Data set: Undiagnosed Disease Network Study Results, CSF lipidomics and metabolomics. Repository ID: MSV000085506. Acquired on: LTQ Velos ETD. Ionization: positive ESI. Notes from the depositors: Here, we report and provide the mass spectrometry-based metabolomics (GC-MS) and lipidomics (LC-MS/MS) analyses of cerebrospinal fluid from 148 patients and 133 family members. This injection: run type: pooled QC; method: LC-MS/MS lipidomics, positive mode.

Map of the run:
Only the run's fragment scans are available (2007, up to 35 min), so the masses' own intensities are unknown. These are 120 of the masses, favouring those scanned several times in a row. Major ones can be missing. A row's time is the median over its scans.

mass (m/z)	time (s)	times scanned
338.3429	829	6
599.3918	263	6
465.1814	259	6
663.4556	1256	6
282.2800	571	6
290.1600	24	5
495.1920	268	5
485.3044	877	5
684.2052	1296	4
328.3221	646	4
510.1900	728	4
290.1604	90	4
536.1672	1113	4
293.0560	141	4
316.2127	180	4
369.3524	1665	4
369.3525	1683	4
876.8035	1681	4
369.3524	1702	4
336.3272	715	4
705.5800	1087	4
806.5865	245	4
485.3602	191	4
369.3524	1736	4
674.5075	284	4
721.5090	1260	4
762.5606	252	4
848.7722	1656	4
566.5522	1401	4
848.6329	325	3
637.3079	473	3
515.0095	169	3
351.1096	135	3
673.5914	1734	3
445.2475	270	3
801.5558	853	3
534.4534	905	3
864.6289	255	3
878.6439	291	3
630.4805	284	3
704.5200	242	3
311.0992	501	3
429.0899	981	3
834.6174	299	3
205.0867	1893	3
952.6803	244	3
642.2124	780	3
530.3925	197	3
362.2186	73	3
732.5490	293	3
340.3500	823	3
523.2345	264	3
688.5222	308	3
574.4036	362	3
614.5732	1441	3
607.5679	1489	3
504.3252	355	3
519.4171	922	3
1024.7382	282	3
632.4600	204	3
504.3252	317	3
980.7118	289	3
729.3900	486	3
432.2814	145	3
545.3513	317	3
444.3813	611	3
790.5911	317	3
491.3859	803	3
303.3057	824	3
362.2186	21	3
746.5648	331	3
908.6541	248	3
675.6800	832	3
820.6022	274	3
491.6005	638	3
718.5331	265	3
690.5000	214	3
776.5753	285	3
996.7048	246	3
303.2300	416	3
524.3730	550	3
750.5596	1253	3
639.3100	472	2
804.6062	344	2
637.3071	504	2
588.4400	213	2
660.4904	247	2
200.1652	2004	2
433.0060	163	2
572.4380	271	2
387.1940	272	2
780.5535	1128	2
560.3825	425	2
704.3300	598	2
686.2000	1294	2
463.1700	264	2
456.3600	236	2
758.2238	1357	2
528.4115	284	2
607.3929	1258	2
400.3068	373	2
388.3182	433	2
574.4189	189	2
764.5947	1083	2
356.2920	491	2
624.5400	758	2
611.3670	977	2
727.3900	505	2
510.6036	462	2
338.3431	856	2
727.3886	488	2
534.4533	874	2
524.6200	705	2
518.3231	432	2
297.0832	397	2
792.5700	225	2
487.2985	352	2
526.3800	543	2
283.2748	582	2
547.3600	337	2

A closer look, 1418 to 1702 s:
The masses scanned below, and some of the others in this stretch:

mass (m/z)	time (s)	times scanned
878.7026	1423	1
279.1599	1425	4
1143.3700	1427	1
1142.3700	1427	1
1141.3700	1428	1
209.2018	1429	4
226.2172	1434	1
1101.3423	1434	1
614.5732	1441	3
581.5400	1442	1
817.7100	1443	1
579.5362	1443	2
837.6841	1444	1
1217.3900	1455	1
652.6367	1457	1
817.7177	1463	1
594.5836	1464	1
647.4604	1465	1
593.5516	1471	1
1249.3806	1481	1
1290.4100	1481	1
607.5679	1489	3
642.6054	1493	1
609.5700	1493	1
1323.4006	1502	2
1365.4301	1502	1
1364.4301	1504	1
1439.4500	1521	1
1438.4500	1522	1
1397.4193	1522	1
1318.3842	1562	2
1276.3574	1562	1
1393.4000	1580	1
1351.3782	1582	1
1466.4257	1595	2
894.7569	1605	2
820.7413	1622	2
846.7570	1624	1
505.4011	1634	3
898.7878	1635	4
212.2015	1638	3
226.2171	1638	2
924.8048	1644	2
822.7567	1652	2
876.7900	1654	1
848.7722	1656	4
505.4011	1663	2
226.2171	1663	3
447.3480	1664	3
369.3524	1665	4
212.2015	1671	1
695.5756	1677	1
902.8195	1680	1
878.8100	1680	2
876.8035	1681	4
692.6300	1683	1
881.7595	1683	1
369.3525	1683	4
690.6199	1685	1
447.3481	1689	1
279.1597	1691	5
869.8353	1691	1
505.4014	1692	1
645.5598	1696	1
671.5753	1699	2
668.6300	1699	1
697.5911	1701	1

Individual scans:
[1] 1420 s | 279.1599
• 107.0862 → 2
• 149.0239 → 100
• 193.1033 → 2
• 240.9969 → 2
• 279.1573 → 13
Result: Likely formula C16H22O4 ([M+H]+, ion C16H23O4+). (p = 0.78).
Peak assignments:
  149.0239 = C8H5O3+
  279.1573 = C16H23O4+ precursor
Possible structures for C16H22O4 [M+H]+ (probability):
  Dibutyl phthalate, CCCCOC(=O)c1ccccc1C(=O)OCCCC 30%
  Diisobutyl phthalate, CC(C)COC(=O)c1ccccc1C(=O)OCC(C)C 5%
  Octyl hydrogen phthalate, CCCCCCCCOC(=O)c1ccccc1C(=O)O 5%
  not listed 60%

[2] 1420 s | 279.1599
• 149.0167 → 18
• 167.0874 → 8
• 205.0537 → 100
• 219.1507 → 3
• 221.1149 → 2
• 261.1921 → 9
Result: Composition C16H23O4+; not identified further. A better scan would help confirm this. Much of the strong signal is not assigned to this ion.

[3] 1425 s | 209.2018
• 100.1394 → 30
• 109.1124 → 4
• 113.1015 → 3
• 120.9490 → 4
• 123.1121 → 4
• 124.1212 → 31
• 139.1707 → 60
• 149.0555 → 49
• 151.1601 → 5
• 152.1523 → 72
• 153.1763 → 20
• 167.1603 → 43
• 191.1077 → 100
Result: Composition C13H25N2+; not identified further. A better scan would help confirm this.

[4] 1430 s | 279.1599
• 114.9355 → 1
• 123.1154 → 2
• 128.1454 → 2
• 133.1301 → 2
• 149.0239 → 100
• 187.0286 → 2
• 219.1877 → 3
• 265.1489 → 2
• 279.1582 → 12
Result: Tentatively Dibutyl phthalate, CCCCOC(=O)c1ccccc1C(=O)OCCCC or a related isomer (C16H22O4, [M+H]+). (p = 0.51).
Peak assignments:
  149.0239 = C8H5O3+
  279.1582 = C16H23O4+ precursor

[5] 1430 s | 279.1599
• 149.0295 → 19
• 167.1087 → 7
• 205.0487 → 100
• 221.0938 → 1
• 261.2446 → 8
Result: Composition C16H23O4+; not identified further. A better scan would help confirm this. Much of the strong signal is not assigned to this ion.

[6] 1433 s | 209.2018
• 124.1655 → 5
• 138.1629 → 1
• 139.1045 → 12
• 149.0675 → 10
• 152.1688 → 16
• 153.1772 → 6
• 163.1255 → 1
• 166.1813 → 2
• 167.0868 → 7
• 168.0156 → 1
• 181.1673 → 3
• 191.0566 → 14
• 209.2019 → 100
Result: Best ion formula, uncertain: C13H25N2+. A better scan would help confirm this.

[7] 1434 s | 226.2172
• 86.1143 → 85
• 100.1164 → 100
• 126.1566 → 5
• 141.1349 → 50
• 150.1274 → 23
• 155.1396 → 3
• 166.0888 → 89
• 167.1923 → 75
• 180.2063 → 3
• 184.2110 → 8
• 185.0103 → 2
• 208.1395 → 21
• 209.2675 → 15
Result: Best ion formula, uncertain: C14H28NO+. A better scan would help confirm this.

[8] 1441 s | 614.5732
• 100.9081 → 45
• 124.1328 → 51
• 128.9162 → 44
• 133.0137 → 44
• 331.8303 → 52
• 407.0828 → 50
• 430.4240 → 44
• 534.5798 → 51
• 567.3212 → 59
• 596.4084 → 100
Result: Best ion formula, uncertain: C37H76NO5+. A better scan would help confirm this.

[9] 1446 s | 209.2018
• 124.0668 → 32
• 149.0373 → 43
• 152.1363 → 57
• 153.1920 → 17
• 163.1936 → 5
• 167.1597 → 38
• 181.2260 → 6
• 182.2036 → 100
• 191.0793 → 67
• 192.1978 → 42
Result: Best ion formula, uncertain: C13H25N2+. A better scan would help confirm this.

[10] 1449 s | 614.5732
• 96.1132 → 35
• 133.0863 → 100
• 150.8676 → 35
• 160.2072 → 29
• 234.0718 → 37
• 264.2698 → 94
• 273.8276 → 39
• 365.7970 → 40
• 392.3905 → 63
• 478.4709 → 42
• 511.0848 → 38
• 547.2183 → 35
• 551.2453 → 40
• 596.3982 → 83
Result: Best ion formula, uncertain: C37H76NO5+. A better scan would help confirm this.

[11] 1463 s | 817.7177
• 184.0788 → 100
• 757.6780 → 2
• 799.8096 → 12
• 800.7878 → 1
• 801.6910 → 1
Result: Composition C47H98N2O6P+; not identified further. Much of the strong signal is not assigned to this ion.

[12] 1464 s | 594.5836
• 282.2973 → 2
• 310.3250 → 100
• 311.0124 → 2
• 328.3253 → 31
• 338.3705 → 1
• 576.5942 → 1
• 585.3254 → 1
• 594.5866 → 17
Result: Composition C38H76NO3+; not identified further. A better scan would help confirm this. (p = 0.94)

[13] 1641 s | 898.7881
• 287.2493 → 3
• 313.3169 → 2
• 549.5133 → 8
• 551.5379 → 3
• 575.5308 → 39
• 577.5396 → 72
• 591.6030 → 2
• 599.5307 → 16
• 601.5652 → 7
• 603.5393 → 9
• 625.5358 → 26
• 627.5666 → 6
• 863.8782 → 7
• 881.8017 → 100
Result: Best ion formula, uncertain: C57H104NO6+.

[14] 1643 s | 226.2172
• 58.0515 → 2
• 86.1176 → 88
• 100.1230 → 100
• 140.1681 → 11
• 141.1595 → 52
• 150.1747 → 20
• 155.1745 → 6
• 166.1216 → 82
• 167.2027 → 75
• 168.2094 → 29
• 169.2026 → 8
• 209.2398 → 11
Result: Best ion formula, uncertain: C14H28NO+. A better scan would help confirm this.

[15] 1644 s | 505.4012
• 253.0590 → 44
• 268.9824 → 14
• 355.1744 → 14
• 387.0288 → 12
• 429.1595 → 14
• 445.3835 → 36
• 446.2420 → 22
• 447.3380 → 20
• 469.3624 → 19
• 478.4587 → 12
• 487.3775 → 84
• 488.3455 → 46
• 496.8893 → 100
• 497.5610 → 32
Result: Best ion formula, uncertain: C30H53N2O4+. A better scan would help confirm this.

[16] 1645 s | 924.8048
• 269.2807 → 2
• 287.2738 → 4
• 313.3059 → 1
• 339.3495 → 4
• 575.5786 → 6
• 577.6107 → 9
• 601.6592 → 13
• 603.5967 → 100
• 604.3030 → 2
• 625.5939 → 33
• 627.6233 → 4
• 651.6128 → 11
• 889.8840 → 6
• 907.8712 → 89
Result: Composition C59H106NO6+; not identified further. (p = 0.98). Likely class: Glycerolipids. A better scan would help confirm this.
Peak assignments:
  287.2738 = C21H35+
  575.5786 = C39H75O2+
  625.5939 = C43H77O2+

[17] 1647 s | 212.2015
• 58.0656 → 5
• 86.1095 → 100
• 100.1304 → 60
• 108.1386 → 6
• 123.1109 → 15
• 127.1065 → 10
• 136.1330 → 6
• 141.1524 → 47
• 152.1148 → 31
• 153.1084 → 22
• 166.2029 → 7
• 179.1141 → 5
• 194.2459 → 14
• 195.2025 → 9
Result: Best ion formula, uncertain: C13H26NO+. A better scan would help confirm this.

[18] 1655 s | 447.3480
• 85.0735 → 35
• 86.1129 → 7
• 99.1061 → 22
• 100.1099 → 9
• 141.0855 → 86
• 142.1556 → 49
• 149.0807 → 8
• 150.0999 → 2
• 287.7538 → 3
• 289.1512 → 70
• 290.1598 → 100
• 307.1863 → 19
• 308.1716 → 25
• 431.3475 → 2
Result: Best ion formula, uncertain: C28H47O4+. A better scan would help confirm this. Much of the strong signal is not assigned to this ion.

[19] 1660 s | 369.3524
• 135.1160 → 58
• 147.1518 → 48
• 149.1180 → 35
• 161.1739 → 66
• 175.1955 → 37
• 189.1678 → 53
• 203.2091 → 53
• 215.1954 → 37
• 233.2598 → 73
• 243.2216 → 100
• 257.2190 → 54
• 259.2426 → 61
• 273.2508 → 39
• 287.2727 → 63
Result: Best ion formula, uncertain: C27H45+. A better scan would help confirm this. Much of the strong signal is not assigned to this ion.

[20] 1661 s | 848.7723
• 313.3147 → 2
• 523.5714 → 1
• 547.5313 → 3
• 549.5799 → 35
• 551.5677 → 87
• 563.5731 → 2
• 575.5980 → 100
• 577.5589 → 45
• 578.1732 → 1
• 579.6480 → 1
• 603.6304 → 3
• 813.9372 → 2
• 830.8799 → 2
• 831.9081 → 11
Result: Best ion formula, uncertain: C53H102NO6+. A better scan would help confirm this.

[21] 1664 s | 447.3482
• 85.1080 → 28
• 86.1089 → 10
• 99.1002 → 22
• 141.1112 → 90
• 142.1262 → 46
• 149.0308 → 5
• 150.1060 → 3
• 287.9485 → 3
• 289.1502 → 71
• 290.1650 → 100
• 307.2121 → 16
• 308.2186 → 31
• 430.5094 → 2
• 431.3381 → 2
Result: Best ion formula, uncertain: C28H47O4+. A better scan would help confirm this. Much of the strong signal is not assigned to this ion.

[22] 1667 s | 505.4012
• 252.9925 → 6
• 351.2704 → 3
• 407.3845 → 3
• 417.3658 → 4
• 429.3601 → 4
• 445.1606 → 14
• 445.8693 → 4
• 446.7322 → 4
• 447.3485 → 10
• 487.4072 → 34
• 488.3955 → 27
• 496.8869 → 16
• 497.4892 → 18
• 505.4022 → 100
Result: Best ion formula, uncertain: C30H53N2O4+. A better scan would help confirm this.

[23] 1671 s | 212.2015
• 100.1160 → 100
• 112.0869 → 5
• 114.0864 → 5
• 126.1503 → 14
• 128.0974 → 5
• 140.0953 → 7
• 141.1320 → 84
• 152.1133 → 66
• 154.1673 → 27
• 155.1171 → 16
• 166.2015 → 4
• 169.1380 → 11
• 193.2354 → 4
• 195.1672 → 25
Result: Best ion formula, uncertain: C13H26NO+.

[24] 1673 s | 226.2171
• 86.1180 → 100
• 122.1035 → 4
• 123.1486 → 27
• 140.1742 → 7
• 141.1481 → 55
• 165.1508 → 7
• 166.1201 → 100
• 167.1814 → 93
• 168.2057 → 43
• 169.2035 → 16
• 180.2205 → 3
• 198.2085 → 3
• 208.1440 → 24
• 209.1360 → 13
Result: Best ion formula, uncertain: C14H28NO+. A better scan would help confirm this.

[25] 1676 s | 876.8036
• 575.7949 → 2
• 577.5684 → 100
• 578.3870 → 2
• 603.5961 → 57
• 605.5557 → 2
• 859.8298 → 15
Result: Composition C55H106NO6+; not identified further. A better scan would help confirm this.

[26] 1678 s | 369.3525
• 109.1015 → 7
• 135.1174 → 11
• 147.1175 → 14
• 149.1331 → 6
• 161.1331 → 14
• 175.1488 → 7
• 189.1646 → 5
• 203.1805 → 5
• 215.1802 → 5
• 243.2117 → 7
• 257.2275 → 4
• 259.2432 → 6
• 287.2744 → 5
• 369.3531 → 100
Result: Composition C27H45+; not identified further. (p = 1.00). Likely class: Steroids and steroid derivatives.
Peak assignments:
  109.1015 = C8H13+
  135.1174 = C10H15+
  147.1175 = C11H15+
  149.1331 = C11H17+
  161.1331 = C12H17+
  175.1488 = C13H19+
  189.1646 = C14H21+
  203.1805 = C15H23+
  215.1802 = C16H23+
  243.2117 = C18H27+
  257.2275 = C19H29+
  259.2432 = C19H31+
  287.2744 = C21H35+
  369.3531 = C27H45+ precursor

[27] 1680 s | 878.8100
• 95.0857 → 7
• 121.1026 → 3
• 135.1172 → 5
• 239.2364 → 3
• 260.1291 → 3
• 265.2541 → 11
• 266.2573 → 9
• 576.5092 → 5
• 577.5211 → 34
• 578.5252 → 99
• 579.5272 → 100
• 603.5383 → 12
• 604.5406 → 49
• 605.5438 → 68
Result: Composition C55H106NO6+; not identified further. The selected precursor is its M+2 isotope peak.

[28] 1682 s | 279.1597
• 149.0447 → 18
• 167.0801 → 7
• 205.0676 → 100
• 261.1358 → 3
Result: Best ion formula, uncertain: C16H23O4+. Much of the strong signal is not assigned to this ion.

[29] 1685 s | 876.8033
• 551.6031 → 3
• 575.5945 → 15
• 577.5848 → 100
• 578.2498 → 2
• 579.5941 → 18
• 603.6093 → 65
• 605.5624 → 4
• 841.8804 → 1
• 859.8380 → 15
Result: Composition C55H106NO6+; not identified further. A better scan would help confirm this.

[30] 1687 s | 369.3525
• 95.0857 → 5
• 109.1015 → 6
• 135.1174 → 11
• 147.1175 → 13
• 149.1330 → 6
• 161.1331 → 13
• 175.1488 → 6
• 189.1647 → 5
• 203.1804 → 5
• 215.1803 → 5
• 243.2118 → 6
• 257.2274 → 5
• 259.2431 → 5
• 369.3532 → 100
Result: Composition C27H45+; not identified further. (p = 1.00). Likely class: Steroids and steroid derivatives.
Peak assignments:
  95.0857 = C7H11+
  109.1015 = C8H13+
  135.1174 = C10H15+
  147.1175 = C11H15+
  149.1330 = C11H17+
  161.1331 = C12H17+
  175.1488 = C13H19+
  189.1647 = C14H21+
  203.1804 = C15H23+
  215.1803 = C16H23+
  243.2118 = C18H27+
  257.2274 = C19H29+
  259.2431 = C19H31+
  369.3532 = C27H45+ precursor

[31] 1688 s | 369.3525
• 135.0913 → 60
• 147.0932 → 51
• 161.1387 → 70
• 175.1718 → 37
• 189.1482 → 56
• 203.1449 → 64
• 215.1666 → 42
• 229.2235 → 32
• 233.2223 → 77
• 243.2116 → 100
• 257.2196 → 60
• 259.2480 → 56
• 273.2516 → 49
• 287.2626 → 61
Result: Best ion formula, uncertain: C27H45+. Much of the strong signal is not assigned to this ion.

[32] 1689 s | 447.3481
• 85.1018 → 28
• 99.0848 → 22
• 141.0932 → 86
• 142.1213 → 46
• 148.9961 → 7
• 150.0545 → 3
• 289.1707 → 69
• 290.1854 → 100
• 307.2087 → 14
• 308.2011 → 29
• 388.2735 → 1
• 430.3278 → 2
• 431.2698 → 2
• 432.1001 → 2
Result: Best ion formula, uncertain: C28H47O4+. A better scan would help confirm this. Much of the strong signal is not assigned to this ion.

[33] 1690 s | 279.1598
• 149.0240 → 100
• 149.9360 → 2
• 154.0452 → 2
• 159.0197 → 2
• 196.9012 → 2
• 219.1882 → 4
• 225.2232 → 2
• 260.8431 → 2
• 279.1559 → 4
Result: Likely formula C16H22O4 ([M+H]+, ion C16H23O4+). (p = 0.96). Likely class: Benzene and substituted derivatives.
Peak assignments:
  149.0240 = C8H5O3+
Possible structures for C16H22O4 [M+H]+ (probability):
  Dibutyl phthalate, CCCCOC(=O)c1ccccc1C(=O)OCCCC 35%
  Diisobutyl phthalate, CC(C)COC(=O)c1ccccc1C(=O)OCC(C)C 7%
  Octyl hydrogen phthalate, CCCCCCCCOC(=O)c1ccccc1C(=O)O 5%
  not listed 53%

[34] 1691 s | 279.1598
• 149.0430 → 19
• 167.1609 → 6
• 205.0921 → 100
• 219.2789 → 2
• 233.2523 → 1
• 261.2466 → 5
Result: Best ion formula, uncertain: C16H23O4+. Much of the strong signal is not assigned to this ion.

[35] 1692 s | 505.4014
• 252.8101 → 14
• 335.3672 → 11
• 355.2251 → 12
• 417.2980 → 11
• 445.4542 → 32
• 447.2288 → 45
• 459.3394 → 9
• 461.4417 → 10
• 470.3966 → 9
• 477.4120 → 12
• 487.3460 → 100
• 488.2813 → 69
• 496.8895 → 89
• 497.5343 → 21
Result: Best ion formula, uncertain: C30H53N2O4+. A better scan would help confirm this.

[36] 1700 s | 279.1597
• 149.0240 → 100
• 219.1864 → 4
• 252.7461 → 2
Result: Likely formula C16H22O4 ([M+H]+, ion C16H23O4+). (p = 0.78). Likely class: Benzene and substituted derivatives.
Peak assignments:
  149.0240 = C8H5O3+
Possible structures for C16H22O4 [M+H]+ (probability):
  Dibutyl phthalate, CCCCOC(=O)c1ccccc1C(=O)OCCCC 30%
  Diisobutyl phthalate, CC(C)COC(=O)c1ccccc1C(=O)OCC(C)C 7%
  Octyl hydrogen phthalate, CCCCCCCCOC(=O)c1ccccc1C(=O)O 6%
  not listed 57%

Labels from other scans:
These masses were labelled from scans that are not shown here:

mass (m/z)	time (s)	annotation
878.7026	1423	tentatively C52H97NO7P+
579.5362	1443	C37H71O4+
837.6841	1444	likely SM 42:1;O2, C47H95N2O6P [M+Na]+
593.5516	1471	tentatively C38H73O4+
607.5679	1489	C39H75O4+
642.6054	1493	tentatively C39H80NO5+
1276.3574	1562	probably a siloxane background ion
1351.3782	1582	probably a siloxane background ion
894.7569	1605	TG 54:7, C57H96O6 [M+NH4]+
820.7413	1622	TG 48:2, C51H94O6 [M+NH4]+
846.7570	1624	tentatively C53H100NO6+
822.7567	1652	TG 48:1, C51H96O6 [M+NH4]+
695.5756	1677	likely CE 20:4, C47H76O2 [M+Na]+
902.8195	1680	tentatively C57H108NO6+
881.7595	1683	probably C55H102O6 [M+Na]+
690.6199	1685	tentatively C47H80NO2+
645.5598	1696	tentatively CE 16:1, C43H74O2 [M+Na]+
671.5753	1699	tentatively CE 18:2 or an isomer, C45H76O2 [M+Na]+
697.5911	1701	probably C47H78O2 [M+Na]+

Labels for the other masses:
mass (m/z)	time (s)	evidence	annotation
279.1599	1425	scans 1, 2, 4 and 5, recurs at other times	tentatively Dibutyl phthalate or an isomer, C16H22O4 [M+H]+, usually a lab contaminant (perhaps background, or a peak's tail)
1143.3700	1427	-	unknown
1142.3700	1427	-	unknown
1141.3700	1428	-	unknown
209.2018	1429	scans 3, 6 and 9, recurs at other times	probably C13H25N2+ (perhaps background, or a peak's tail)
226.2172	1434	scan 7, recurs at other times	tentatively C14H28NO+ (perhaps background, or a peak's tail)
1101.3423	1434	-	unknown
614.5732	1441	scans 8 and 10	tentatively C37H76NO5+
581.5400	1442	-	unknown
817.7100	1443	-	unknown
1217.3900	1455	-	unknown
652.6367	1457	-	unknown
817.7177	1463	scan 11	probably C47H98N2O6P+ (the spectrum may be mixed)
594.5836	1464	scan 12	probably C38H76NO3+
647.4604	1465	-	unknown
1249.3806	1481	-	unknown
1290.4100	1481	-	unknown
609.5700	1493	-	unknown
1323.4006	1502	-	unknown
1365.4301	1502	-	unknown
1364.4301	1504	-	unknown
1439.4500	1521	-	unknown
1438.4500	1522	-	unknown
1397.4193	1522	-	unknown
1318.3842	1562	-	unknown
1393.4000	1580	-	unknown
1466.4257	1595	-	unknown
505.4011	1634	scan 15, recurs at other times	tentatively C30H53N2O4+ (perhaps background, or a peak's tail)
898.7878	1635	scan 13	tentatively C57H104NO6+
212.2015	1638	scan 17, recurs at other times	tentatively C13H26NO+ (perhaps background, or a peak's tail)
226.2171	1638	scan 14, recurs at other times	tentatively C14H28NO+ (perhaps background, or a peak's tail)
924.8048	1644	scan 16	probably C59H106NO6+
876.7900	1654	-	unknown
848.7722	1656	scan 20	tentatively C53H102NO6+
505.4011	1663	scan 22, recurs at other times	tentatively C30H53N2O4+ (perhaps background, or a peak's tail)
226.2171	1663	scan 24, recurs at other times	tentatively C14H28NO+ (perhaps background, or a peak's tail)
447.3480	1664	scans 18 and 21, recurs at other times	tentatively C28H47O4+ (the spectrum may be mixed) (perhaps background, or a peak's tail)
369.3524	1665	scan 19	tentatively C27H45+ (the spectrum may be mixed)
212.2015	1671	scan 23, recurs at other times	tentatively C13H26NO+ (perhaps background, or a peak's tail)
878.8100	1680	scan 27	perhaps an isotope peak of C55H106NO6+
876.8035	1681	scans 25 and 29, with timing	probably [M+NH4]+ of the molecule that gives 881.7595 (C55H102O6)
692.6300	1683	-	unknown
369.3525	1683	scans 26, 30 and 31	C27H45+
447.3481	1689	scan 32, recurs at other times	tentatively C28H47O4+ (the spectrum may be mixed) (perhaps background, or a peak's tail)
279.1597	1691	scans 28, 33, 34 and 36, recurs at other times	probably C16H22O4 [M+H]+ (perhaps background, or a peak's tail)
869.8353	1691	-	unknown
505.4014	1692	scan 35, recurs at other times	tentatively C30H53N2O4+ (perhaps background, or a peak's tail)
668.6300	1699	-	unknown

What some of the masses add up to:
- At 1683 s, 2 masses probably come from one molecule, C55H102O6: 881.7595 [M+Na]+ and 876.8035 [M+NH4]+.